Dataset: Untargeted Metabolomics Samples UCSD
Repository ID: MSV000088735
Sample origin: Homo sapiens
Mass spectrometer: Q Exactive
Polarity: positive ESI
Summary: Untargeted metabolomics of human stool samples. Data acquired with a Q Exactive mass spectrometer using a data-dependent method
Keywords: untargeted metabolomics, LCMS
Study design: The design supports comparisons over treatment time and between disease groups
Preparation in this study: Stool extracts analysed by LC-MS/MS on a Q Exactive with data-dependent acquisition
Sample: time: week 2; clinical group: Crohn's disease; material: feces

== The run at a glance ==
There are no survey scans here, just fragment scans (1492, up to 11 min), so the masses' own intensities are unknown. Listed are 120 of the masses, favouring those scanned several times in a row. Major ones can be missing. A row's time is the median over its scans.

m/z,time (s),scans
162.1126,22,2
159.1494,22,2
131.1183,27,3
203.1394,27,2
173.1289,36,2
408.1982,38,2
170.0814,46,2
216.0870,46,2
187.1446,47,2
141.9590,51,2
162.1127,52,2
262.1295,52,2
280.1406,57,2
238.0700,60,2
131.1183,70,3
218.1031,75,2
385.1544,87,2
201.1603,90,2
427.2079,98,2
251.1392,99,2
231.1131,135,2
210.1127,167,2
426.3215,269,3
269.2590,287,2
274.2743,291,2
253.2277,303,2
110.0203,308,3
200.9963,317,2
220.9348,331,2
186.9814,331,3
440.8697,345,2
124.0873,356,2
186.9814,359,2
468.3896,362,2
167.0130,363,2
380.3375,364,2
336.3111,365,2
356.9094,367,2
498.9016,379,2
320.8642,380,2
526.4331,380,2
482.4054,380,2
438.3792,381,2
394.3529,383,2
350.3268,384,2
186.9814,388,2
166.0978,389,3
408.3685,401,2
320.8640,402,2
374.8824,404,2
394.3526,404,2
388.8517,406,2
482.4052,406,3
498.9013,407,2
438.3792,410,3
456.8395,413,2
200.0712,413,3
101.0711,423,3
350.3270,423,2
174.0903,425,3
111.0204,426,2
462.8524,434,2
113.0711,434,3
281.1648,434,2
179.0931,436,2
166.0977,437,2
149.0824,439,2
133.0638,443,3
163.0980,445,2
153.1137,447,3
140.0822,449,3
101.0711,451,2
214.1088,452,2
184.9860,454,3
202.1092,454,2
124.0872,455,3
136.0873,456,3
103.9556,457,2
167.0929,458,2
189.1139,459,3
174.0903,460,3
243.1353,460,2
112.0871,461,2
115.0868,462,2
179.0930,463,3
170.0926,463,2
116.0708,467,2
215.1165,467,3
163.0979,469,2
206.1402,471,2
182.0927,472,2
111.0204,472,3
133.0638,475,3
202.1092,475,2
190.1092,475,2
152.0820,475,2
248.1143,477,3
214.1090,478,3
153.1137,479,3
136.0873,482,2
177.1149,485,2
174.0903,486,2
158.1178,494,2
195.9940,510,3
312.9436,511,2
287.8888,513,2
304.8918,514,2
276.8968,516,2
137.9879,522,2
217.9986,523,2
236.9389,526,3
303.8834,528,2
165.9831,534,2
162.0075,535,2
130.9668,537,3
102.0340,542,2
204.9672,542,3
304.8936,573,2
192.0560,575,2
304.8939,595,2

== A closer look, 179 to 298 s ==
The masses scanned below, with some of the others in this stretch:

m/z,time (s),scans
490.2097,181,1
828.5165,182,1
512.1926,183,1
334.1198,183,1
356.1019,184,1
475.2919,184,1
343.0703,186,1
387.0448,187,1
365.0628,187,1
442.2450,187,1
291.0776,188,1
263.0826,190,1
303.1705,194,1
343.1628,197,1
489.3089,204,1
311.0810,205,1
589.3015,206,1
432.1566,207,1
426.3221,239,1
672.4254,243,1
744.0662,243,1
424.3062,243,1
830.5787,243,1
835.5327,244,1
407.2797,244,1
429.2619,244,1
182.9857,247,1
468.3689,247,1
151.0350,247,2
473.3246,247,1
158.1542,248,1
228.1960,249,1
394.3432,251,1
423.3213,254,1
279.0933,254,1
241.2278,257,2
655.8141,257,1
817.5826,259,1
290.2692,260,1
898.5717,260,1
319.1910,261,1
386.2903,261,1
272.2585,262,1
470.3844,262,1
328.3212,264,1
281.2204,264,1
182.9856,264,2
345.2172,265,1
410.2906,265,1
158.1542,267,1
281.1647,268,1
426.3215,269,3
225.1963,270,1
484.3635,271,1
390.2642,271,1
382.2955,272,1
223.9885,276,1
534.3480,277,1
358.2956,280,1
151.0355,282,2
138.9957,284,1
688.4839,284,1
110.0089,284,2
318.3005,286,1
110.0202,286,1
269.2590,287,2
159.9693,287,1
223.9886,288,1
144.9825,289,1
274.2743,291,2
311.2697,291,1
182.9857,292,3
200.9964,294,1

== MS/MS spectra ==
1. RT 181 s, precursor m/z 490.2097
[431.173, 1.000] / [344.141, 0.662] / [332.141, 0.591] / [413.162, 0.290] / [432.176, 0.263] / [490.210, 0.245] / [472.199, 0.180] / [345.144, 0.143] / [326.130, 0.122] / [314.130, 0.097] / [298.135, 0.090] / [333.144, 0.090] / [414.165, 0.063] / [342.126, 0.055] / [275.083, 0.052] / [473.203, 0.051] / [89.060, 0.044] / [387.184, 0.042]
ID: Precursor loses H2O to 472.199.

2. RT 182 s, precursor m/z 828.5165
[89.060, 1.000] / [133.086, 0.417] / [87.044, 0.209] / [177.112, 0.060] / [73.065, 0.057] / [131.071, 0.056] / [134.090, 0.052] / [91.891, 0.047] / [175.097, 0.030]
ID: Tentatively OCCOCCOCCOCCOCCOCCOCCOCCOCCOCCOCCOCCOCCOCCOCCOCCOCCOCCO (C36H74O19, [M+NH4]+). Likely class: Organooxygen compounds.
Structure candidates for C36H74O19 [M+NH4]+, most likely first: OCCOCCOCCOCCOCCOCCOCCOCCOCCOCCOCCOCCOCCOCCOCCOCCOCCOCCO, p=70%; other, p=30%
Fragment ions: 73.065 C4H9O+; 87.044 C4H7O2+; 89.060 C4H9O2+; 131.071 C6H11O3+; 133.086 C6H13O3+; 177.112 C8H17O4+

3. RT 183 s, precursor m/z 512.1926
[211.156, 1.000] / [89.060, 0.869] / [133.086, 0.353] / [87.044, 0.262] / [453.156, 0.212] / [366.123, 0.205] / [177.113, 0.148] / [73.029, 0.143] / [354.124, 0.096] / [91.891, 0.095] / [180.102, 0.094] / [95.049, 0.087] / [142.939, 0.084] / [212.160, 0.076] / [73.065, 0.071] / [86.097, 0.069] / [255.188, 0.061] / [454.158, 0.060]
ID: By mass alone: 133.086 C6H13O3+, 95.049 C6H7O+, 89.060 C4H9O2+, 87.044 C4H7O2+, 86.097 C5H12N+, 73.065 C4H9O+, 73.029 C3H5O2+. Possible markers: 133.086 (polyethylene glycol unit), 89.060 (polyethylene glycol unit).

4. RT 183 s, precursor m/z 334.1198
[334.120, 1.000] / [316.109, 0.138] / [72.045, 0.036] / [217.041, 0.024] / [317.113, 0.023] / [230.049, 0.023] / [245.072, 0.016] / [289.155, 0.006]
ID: Likely formula C16H16FN3O4 ([M+H]+, ion C16H17FN3O4+). Likely class: Quinolines and derivatives.
Structure candidates for C16H16FN3O4 [M+H]+, most likely first: O=CNCCNc1cc2c(cc1F)c(=O)c(C(=O)O)cn2C1CC1 (in silico), p=17%; CC1COc2c(N3CC(N)C3)c(F)cc3c(=O)c(C(=O)O)cn1c23, p=8%; other, p=75%
Fragment ions: 72.045 C3H6NO+; 230.049 C12H7FN2O2+•; 316.109 C16H15FN3O3+ (loss of H2O); 334.120 C16H17FN3O4+ precursor

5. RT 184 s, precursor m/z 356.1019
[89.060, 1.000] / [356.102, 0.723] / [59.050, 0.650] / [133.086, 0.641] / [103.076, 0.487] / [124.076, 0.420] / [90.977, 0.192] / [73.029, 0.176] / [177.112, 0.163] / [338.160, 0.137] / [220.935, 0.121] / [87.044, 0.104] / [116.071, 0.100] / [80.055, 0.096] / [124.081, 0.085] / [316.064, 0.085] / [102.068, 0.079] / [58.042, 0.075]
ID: Comes out with scan 4, and the two masses fit one molecule, C16H16FN3O4, as [M+H]+ there and [M+Na]+ here. That would make the ion C16H16FN3NaO4+.
Fragment ions: 59.050 C3H7O+; 73.029 C3H5O2+; 87.044 C4H7O2+; 103.076 C5H11O2+; 116.071 C5H10NO2+; 356.102 C16H16FN3NaO4+ precursor

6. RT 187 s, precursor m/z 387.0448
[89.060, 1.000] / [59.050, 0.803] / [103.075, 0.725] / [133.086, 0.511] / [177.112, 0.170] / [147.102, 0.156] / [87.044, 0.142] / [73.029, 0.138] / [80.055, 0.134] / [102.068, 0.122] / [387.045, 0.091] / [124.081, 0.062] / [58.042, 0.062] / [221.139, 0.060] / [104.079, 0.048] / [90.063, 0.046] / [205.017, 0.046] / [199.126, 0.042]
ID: Likely formula C16H16N2O4S2 ([M+Na]+, ion C16H16N2NaO4S2+). Likely class: Benzene and substituted derivatives. Another ion of the same compound would help confirm this.
Fragment ions: 59.050 C3H7O+; 73.029 C3H5O2+; 87.044 C4H7O2+; 103.075 C5H11O2+; 387.045 C16H16N2NaO4S2+ precursor

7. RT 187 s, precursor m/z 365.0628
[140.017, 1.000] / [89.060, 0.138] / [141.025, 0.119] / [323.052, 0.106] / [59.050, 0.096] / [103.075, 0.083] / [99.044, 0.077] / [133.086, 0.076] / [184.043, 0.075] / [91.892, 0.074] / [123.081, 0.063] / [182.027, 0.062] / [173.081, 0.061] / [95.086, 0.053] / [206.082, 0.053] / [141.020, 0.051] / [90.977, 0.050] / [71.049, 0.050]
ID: Appears at about the same time as scan 6, and the two masses fit one molecule, C16H16N2O4S2, as [M+Na]+ there and [M+H]+ here. The ion is then C16H17N2O4S2+.
Structure candidates for C16H16N2O4S2 [M+H]+, most likely first: CC(=O)Nc1ccc(O)c(SSc2cc(NC(C)=O)ccc2O)c1, p=38%; other, p=62%
Fragment ions: 59.050 C3H7O+; 71.049 C4H7O+; 95.086 C7H11+; 99.044 C5H7O2+; 103.075 C5H11O2+; 123.081 C8H11O+; 140.017 C6H6NOS+; 141.025 C6H7NOS+•; 173.081 C8H13O4+; 182.027 C8H8NO2S+; 184.043 C8H10NO2S+; 206.082 C11H12NO3+; 323.052 C14H15N2O3S2+ (loss of C2H2O)

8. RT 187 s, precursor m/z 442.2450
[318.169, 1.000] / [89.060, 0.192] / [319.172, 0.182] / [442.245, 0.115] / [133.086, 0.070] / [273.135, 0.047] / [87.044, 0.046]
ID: Ranked ion formulas (unconfirmed): C23H40NO3S2+, score 0.77; C22H36NO8+, score 0.11. The first would be C23H39NO3S2 as [M+H]+. If C23H40NO3S2+: fragments: 273.135 C14H25OS2+, 87.044 C4H7O2+.

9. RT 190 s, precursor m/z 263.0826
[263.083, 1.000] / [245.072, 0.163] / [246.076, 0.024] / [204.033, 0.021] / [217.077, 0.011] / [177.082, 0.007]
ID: Likely formula C13H11FN2O3 ([M+H]+, ion C13H12FN2O3+). Likely class: Quinolines and derivatives.
Structure candidates for C13H11FN2O3 [M+H]+, most likely first: Nc1cc2c(cc1F)c(=O)c(C(=O)O)cn2C1CC1, p=21%; other, p=79%
Fragment ions: 177.082 C10H10FN2+ (loss of C3H2O3); 204.033 C10H5FN2O2+•; 217.077 C12H10FN2O+ (loss of CH2O2); 245.072 C13H10FN2O2+ (loss of H2O); 263.083 C13H12FN2O3+ precursor

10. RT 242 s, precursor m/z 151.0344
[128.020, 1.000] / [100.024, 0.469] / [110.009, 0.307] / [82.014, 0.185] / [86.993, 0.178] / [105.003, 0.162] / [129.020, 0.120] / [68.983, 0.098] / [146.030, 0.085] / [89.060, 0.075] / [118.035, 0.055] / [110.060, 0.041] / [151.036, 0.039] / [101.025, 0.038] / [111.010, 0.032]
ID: Probably not a sample metabolite as such: magnesium adduct ion, MgC5H7N2O2+.

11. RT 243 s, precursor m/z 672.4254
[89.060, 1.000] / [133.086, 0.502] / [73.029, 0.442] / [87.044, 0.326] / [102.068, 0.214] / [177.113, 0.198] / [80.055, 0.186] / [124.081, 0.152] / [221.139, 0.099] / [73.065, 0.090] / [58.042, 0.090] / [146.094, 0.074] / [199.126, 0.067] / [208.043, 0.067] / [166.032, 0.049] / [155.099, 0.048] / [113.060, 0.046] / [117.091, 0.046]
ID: By mass alone: 133.086 C6H13O3+, 89.060 C4H9O2+, 87.044 C4H7O2+, 73.065 C4H9O+, 73.029 C3H5O2+. Possible markers: 133.086 (polyethylene glycol unit), 89.060 (polyethylene glycol unit).

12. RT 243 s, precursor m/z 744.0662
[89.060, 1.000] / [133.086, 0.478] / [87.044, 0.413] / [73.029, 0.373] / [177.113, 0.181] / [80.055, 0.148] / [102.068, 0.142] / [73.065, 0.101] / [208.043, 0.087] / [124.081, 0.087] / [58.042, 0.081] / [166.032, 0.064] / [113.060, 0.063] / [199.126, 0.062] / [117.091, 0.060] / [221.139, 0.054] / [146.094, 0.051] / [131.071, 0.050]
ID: By mass alone: 133.086 C6H13O3+, 117.091 C6H13O2+, 113.060 C6H9O2+, 89.060 C4H9O2+, 87.044 C4H7O2+, 73.065 C4H9O+, 73.029 C3H5O2+. Possible markers: 133.086 (polyethylene glycol unit), 89.060 (polyethylene glycol unit).

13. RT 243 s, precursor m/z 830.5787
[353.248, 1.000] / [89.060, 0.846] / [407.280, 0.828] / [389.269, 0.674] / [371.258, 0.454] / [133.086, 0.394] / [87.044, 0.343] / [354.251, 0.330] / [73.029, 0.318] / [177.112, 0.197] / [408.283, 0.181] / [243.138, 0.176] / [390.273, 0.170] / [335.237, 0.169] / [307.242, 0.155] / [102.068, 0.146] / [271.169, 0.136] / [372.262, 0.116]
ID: [2M+NH4]+ of C24H38O5; probably 3-alpha-7-beta-12-keto, CC(CCC(=O)O)C1CCC2C3C(O)CC4CC(O)CCC4(C)C3CC(=O)C12C or a near isomer. Likely class: Steroids and steroid derivatives. Another ion of the same compound would help confirm this.
Fragment ions: 73.029 C3H5O2+; 87.044 C4H7O2+; 243.138 C16H19O2+; 271.169 C18H23O2+; 307.242 C23H31+; 335.237 C24H31O+; 353.248 C24H33O2+; 371.258 C24H35O3+; 389.269 C24H37O4+; 407.280 C24H39O5+

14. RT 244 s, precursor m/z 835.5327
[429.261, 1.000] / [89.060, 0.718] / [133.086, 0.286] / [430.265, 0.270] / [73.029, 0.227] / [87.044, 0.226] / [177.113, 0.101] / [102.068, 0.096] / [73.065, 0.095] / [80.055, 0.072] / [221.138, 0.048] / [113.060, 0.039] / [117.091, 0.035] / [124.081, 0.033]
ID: Appears at about the same time as scan 13, and the two masses fit one molecule, C24H38O5, as [2M+NH4]+ there and [2M+Na]+ here. The ion is then C48H76NaO10+.
Fragment ions: 73.029 C3H5O2+; 73.065 C4H9O+; 87.044 C4H7O2+; 429.261 C24H38NaO5+

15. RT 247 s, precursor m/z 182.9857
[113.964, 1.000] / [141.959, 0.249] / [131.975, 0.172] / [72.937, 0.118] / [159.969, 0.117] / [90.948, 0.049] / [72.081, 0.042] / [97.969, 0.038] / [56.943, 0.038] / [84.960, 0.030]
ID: Likely inorganic or metal-containing ion.

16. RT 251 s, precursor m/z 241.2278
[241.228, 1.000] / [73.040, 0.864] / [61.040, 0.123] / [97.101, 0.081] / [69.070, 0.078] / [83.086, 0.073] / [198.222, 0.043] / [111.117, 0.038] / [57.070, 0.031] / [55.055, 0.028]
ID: Likely formula C14H28N2O ([M+H]+, ion C14H29N2O+).
Structure candidates for C14H28N2O [M+H]+, most likely first: 4-undecylimidazolidin-2-one, CCCCCCCCCCCC1CNC(=O)N1, p=8%; 5,5-dipentyl-1,3-diazinan-2-one, CCCCCC1(CCCCC)CNC(=O)NC1, p=7%; 4,5,6-tri(propan-2-yl)-1,3-diazepan-2-one, CC(C)C1CNC(=O)NC(C(C)C)C1C(C)C, p=4%; CCCCCC1(CCCCC)CCNC(=O)N1 (in silico), p=3%; other, p=78%
Fragment ions: 69.070 C5H9+; 73.040 C2H5N2O+; 83.086 C6H11+; 97.101 C7H13+; 111.117 C8H15+; 198.222 C13H28N+ (loss of HNCO); 241.228 C14H29N2O+ precursor

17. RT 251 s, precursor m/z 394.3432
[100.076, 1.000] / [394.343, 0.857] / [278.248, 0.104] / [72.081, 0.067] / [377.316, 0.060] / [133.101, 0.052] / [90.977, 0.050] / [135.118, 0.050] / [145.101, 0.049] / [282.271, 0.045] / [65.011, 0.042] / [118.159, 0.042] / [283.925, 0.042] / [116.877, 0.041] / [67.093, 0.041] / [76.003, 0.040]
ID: Likely formula C23H43N3O2 ([M+H]+, ion C23H44N3O2+).
Structure candidates for C23H43N3O2 [M+H]+, most likely first: CCCCCC=CCC=CCCCC(=O)NCCCCNCCCNC(C)=O (in silico), p=15%; other, p=85%
Fragment ions: 72.081 C4H10N+; 100.076 C5H10NO+; 133.101 C10H13+; 135.118 C10H15+; 145.101 C11H13+; 278.248 C18H32NO+; 394.343 C23H44N3O2+ precursor

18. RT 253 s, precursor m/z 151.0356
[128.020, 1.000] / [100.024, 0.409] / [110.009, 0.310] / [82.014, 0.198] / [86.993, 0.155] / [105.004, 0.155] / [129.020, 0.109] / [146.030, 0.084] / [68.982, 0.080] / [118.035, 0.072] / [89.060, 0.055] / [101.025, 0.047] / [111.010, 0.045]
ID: Probably not a sample metabolite as such: magnesium adduct ion, MgC5H7N2O2+.

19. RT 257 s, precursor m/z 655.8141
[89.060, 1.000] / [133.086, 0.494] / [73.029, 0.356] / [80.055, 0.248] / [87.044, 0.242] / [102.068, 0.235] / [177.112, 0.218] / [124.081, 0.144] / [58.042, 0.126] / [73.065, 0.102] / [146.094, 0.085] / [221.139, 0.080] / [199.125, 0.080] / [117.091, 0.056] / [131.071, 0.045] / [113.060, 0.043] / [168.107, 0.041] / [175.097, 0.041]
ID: By mass alone: 133.086 C6H13O3+, 117.091 C6H13O2+, 89.060 C4H9O2+, 87.044 C4H7O2+, 73.065 C4H9O+, 73.029 C3H5O2+. Possible markers: 133.086 (polyethylene glycol unit), 89.060 (polyethylene glycol unit).

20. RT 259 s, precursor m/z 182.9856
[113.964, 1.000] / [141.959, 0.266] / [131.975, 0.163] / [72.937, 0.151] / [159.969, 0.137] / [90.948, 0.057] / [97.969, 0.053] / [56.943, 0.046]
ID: Likely inorganic or metal-containing ion.

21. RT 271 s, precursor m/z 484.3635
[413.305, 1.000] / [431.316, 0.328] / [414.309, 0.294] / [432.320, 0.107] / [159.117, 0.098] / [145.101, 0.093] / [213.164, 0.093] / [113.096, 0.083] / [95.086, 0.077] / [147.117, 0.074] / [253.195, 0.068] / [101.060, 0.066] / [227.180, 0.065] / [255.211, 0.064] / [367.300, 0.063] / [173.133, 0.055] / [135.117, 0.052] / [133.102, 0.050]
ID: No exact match. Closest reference: trihydroxycholestanoic acid, CC(CCCC(C)C1CCC2C3C(O)CC4CC(O)CCC4(C)C3CC(O)C12C)C(=O)O ([M+NH4]+ 468.3684), shifted by +15.9949 (+O). That gives C27H46O6 ([M+NH4]+). Most simply an extra oxygen (hydroxylated or oxidized form), position undetermined. Treat the relationship as a lead only.
Fragment ions: 95.086 C7H11+; 113.096 C7H13O+; 133.102 C10H13+; 135.117 C10H15+; 145.101 C11H13+; 147.117 C11H15+; 159.117 C12H15+; 173.133 C13H17+; 213.164 C16H21+; 227.180 C17H23+; 253.195 C19H25+; 255.211 C19H27+; 413.305 C27H41O3+; 431.316 C27H43O4+ (loss of 2 H2O + NH3)

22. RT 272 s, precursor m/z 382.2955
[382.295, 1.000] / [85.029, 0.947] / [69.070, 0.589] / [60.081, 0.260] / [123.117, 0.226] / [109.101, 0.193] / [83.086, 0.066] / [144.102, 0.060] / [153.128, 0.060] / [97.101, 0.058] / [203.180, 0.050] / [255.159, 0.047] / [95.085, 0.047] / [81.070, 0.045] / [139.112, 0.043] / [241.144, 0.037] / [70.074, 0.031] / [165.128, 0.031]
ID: Fragments are those of a acylcarnitine. Mass fits CAR 15:2, C22H39NO4, as [M+H]+.
Fragment ions: 60.081 C3H10N+; 69.070 C5H9+; 81.070 C6H9+; 83.086 C6H11+; 85.029 C4H5O2+; 95.085 C7H11+; 97.101 C7H13+; 109.101 C8H13+; 123.117 C9H15+; 139.112 C9H15O+; 144.102 C7H14NO2+; 153.128 C10H17O+; 203.180 C15H23+; 255.159 C14H23O4+; 382.295 C22H40NO4+ precursor

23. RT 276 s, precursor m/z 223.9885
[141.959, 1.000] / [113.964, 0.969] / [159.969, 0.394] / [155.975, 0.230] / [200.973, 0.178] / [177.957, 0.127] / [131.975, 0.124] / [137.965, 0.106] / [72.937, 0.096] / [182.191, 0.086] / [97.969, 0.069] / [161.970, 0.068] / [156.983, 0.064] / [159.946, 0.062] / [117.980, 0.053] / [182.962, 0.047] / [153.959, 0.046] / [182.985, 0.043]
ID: Likely inorganic or metal-containing ion.

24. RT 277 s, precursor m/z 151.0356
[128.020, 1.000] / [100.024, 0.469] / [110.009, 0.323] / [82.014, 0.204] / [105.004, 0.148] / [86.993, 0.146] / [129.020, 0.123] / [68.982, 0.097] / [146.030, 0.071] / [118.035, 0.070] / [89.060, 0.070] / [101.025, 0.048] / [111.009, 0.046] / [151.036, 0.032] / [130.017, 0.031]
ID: Probably not a sample metabolite as such: magnesium adduct ion, MgC5H7N2O2+.

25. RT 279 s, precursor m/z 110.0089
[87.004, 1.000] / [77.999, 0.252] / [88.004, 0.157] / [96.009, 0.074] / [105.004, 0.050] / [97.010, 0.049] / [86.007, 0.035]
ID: Probably not a sample metabolite as such: magnesium adduct ion, MgC3H4NO2+.

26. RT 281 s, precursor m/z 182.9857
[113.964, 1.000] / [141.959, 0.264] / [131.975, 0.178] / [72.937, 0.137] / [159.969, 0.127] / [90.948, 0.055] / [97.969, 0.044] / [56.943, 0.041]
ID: Likely inorganic or metal-containing ion.

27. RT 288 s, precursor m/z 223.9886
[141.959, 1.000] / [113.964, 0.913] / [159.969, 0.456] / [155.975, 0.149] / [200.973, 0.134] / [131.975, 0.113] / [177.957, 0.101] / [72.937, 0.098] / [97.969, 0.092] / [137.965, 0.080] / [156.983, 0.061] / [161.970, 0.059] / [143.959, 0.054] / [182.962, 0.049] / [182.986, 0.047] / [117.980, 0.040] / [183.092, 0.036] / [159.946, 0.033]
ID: Likely inorganic or metal-containing ion.

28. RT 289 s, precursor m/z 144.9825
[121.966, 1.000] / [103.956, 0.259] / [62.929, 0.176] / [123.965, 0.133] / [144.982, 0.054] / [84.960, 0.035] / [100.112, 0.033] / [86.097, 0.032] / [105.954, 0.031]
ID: Likely inorganic or metal-containing ion.

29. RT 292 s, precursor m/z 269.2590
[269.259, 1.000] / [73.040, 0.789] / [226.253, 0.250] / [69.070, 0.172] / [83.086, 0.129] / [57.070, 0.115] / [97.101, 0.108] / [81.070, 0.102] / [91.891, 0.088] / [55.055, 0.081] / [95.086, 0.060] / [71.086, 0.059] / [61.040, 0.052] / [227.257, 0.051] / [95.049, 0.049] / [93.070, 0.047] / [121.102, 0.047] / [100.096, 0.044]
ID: Likely formula C16H32N2O ([M+H]+, ion C16H33N2O+).
Fragment ions: 55.055 C4H7+; 57.070 C4H9+; 69.070 C5H9+; 71.086 C5H11+; 73.040 C2H5N2O+; 81.070 C6H9+; 83.086 C6H11+; 93.070 C7H9+; 95.049 C6H7O+; 95.086 C7H11+; 97.101 C7H13+; 121.102 C9H13+; 226.253 C15H32N+ (loss of HNCO); 269.259 C16H33N2O+ precursor

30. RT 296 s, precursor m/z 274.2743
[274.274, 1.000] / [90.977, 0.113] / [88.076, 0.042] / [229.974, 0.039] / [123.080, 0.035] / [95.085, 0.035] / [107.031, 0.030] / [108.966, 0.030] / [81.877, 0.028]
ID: Ion formula probably C16H36NO2+.

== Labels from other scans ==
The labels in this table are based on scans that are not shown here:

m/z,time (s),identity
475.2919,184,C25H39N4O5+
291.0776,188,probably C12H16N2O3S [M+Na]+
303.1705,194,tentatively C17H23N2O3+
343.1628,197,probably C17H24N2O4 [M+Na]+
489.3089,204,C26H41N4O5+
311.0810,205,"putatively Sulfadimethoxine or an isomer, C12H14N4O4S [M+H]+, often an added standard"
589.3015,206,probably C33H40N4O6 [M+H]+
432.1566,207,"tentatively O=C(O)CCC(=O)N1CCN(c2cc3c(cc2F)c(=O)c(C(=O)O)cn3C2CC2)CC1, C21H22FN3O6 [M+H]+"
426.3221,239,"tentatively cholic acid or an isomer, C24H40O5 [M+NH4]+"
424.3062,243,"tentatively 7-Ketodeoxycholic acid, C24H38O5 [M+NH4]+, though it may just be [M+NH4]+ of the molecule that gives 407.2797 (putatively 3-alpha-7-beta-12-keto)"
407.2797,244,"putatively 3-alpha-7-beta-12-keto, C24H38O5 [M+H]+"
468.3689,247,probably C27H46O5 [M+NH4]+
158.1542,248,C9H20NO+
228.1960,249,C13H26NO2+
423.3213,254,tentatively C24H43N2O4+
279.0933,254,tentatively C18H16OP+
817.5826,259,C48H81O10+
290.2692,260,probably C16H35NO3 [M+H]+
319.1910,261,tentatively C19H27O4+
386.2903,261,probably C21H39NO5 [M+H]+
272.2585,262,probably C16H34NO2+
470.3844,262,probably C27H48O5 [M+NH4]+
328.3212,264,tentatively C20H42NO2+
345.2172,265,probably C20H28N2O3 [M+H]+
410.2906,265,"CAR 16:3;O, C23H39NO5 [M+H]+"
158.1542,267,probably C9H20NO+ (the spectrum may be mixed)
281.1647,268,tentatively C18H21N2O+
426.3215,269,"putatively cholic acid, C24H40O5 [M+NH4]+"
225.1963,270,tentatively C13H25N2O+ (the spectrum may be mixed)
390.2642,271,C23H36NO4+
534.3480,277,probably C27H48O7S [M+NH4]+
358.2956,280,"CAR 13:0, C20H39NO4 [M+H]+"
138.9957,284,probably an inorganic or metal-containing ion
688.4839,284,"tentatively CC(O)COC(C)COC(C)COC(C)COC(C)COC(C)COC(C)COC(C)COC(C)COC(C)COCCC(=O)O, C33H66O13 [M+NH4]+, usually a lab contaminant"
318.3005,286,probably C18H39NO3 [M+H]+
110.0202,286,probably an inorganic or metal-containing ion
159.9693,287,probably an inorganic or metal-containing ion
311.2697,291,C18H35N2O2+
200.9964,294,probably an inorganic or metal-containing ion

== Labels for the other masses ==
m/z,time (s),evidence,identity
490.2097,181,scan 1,no label
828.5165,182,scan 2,"tentatively OCCOCCOCCOCCOCCOCCOCCOCCOCCOCCOCCOCCOCCOCCOCCOCCOCCOCCO, C36H74O19 [M+NH4]+, usually a lab contaminant"
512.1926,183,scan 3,no label
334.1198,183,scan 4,probably C16H16FN3O4 [M+H]+
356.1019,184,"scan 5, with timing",probably [M+Na]+ of the molecule that gives 334.1198 (C16H16FN3O4)
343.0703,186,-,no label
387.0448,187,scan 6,probably C16H16N2O4S2 [M+Na]+
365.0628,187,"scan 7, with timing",probably [M+H]+ of the molecule that gives 387.0448 (C16H16N2O4S2)
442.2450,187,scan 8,no label
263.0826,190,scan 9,probably C13H11FN2O3 [M+H]+
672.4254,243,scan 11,no label
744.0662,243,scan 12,no label
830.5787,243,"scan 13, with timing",probably [2M+NH4]+ of the molecule that gives 407.2797 (putatively 3-alpha-7-beta-12-keto)
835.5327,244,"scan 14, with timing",probably [2M+Na]+ of the molecule that gives 407.2797 (putatively 3-alpha-7-beta-12-keto)
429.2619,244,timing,probably [M+Na]+ of the molecule that gives 407.2797 (putatively 3-alpha-7-beta-12-keto)
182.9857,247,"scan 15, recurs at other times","probably an inorganic or metal-containing ion (perhaps background, or a peak's tail)"
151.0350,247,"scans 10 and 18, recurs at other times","probably a magnesium adduct ion (perhaps background, or a peak's tail)"
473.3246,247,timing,probably [M+Na]+ of the molecule that gives 468.3689 (C27H46O5)
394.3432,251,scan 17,probably C23H43N3O2 [M+H]+
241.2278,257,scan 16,probably C14H28N2O [M+H]+
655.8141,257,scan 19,no label
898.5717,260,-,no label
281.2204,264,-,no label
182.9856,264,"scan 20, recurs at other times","probably an inorganic or metal-containing ion (perhaps background, or a peak's tail)"
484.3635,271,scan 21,probably C27H46O6 [M+NH4]+
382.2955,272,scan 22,"CAR 15:2, C22H39NO4 [M+H]+"
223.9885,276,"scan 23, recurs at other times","probably an inorganic or metal-containing ion (perhaps background, or a peak's tail)"
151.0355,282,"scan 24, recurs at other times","probably a magnesium adduct ion (perhaps background, or a peak's tail)"
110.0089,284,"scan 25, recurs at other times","probably a magnesium adduct ion (perhaps background, or a peak's tail)"
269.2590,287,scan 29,probably C16H32N2O [M+H]+
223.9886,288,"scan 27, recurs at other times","probably an inorganic or metal-containing ion (perhaps background, or a peak's tail)"
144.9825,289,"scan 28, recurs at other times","probably an inorganic or metal-containing ion (perhaps background, or a peak's tail)"
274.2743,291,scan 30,tentatively C16H36NO2+
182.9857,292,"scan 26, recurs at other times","probably an inorganic or metal-containing ion (perhaps background, or a peak's tail)"

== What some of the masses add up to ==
- At 183 s, 2 masses probably come from one molecule, C16H16FN3O4: 334.1198 [M+H]+ and 356.1019 [M+Na]+.
- At 187 s, 2 masses probably come from one molecule, C16H16N2O4S2: 387.0448 [M+Na]+ and 365.0628 [M+H]+.
- At 244 s, 4 masses probably come from one molecule, putatively 3-alpha-7-beta-12-keto (C24H38O5): 407.2797 [M+H]+, 429.2619 [M+Na]+, 835.5327 [2M+Na]+ and 830.5787 [2M+NH4]+.
- At 247 s, 2 masses probably come from one molecule, C27H46O5: 468.3689 [M+NH4]+ and 473.3246 [M+Na]+.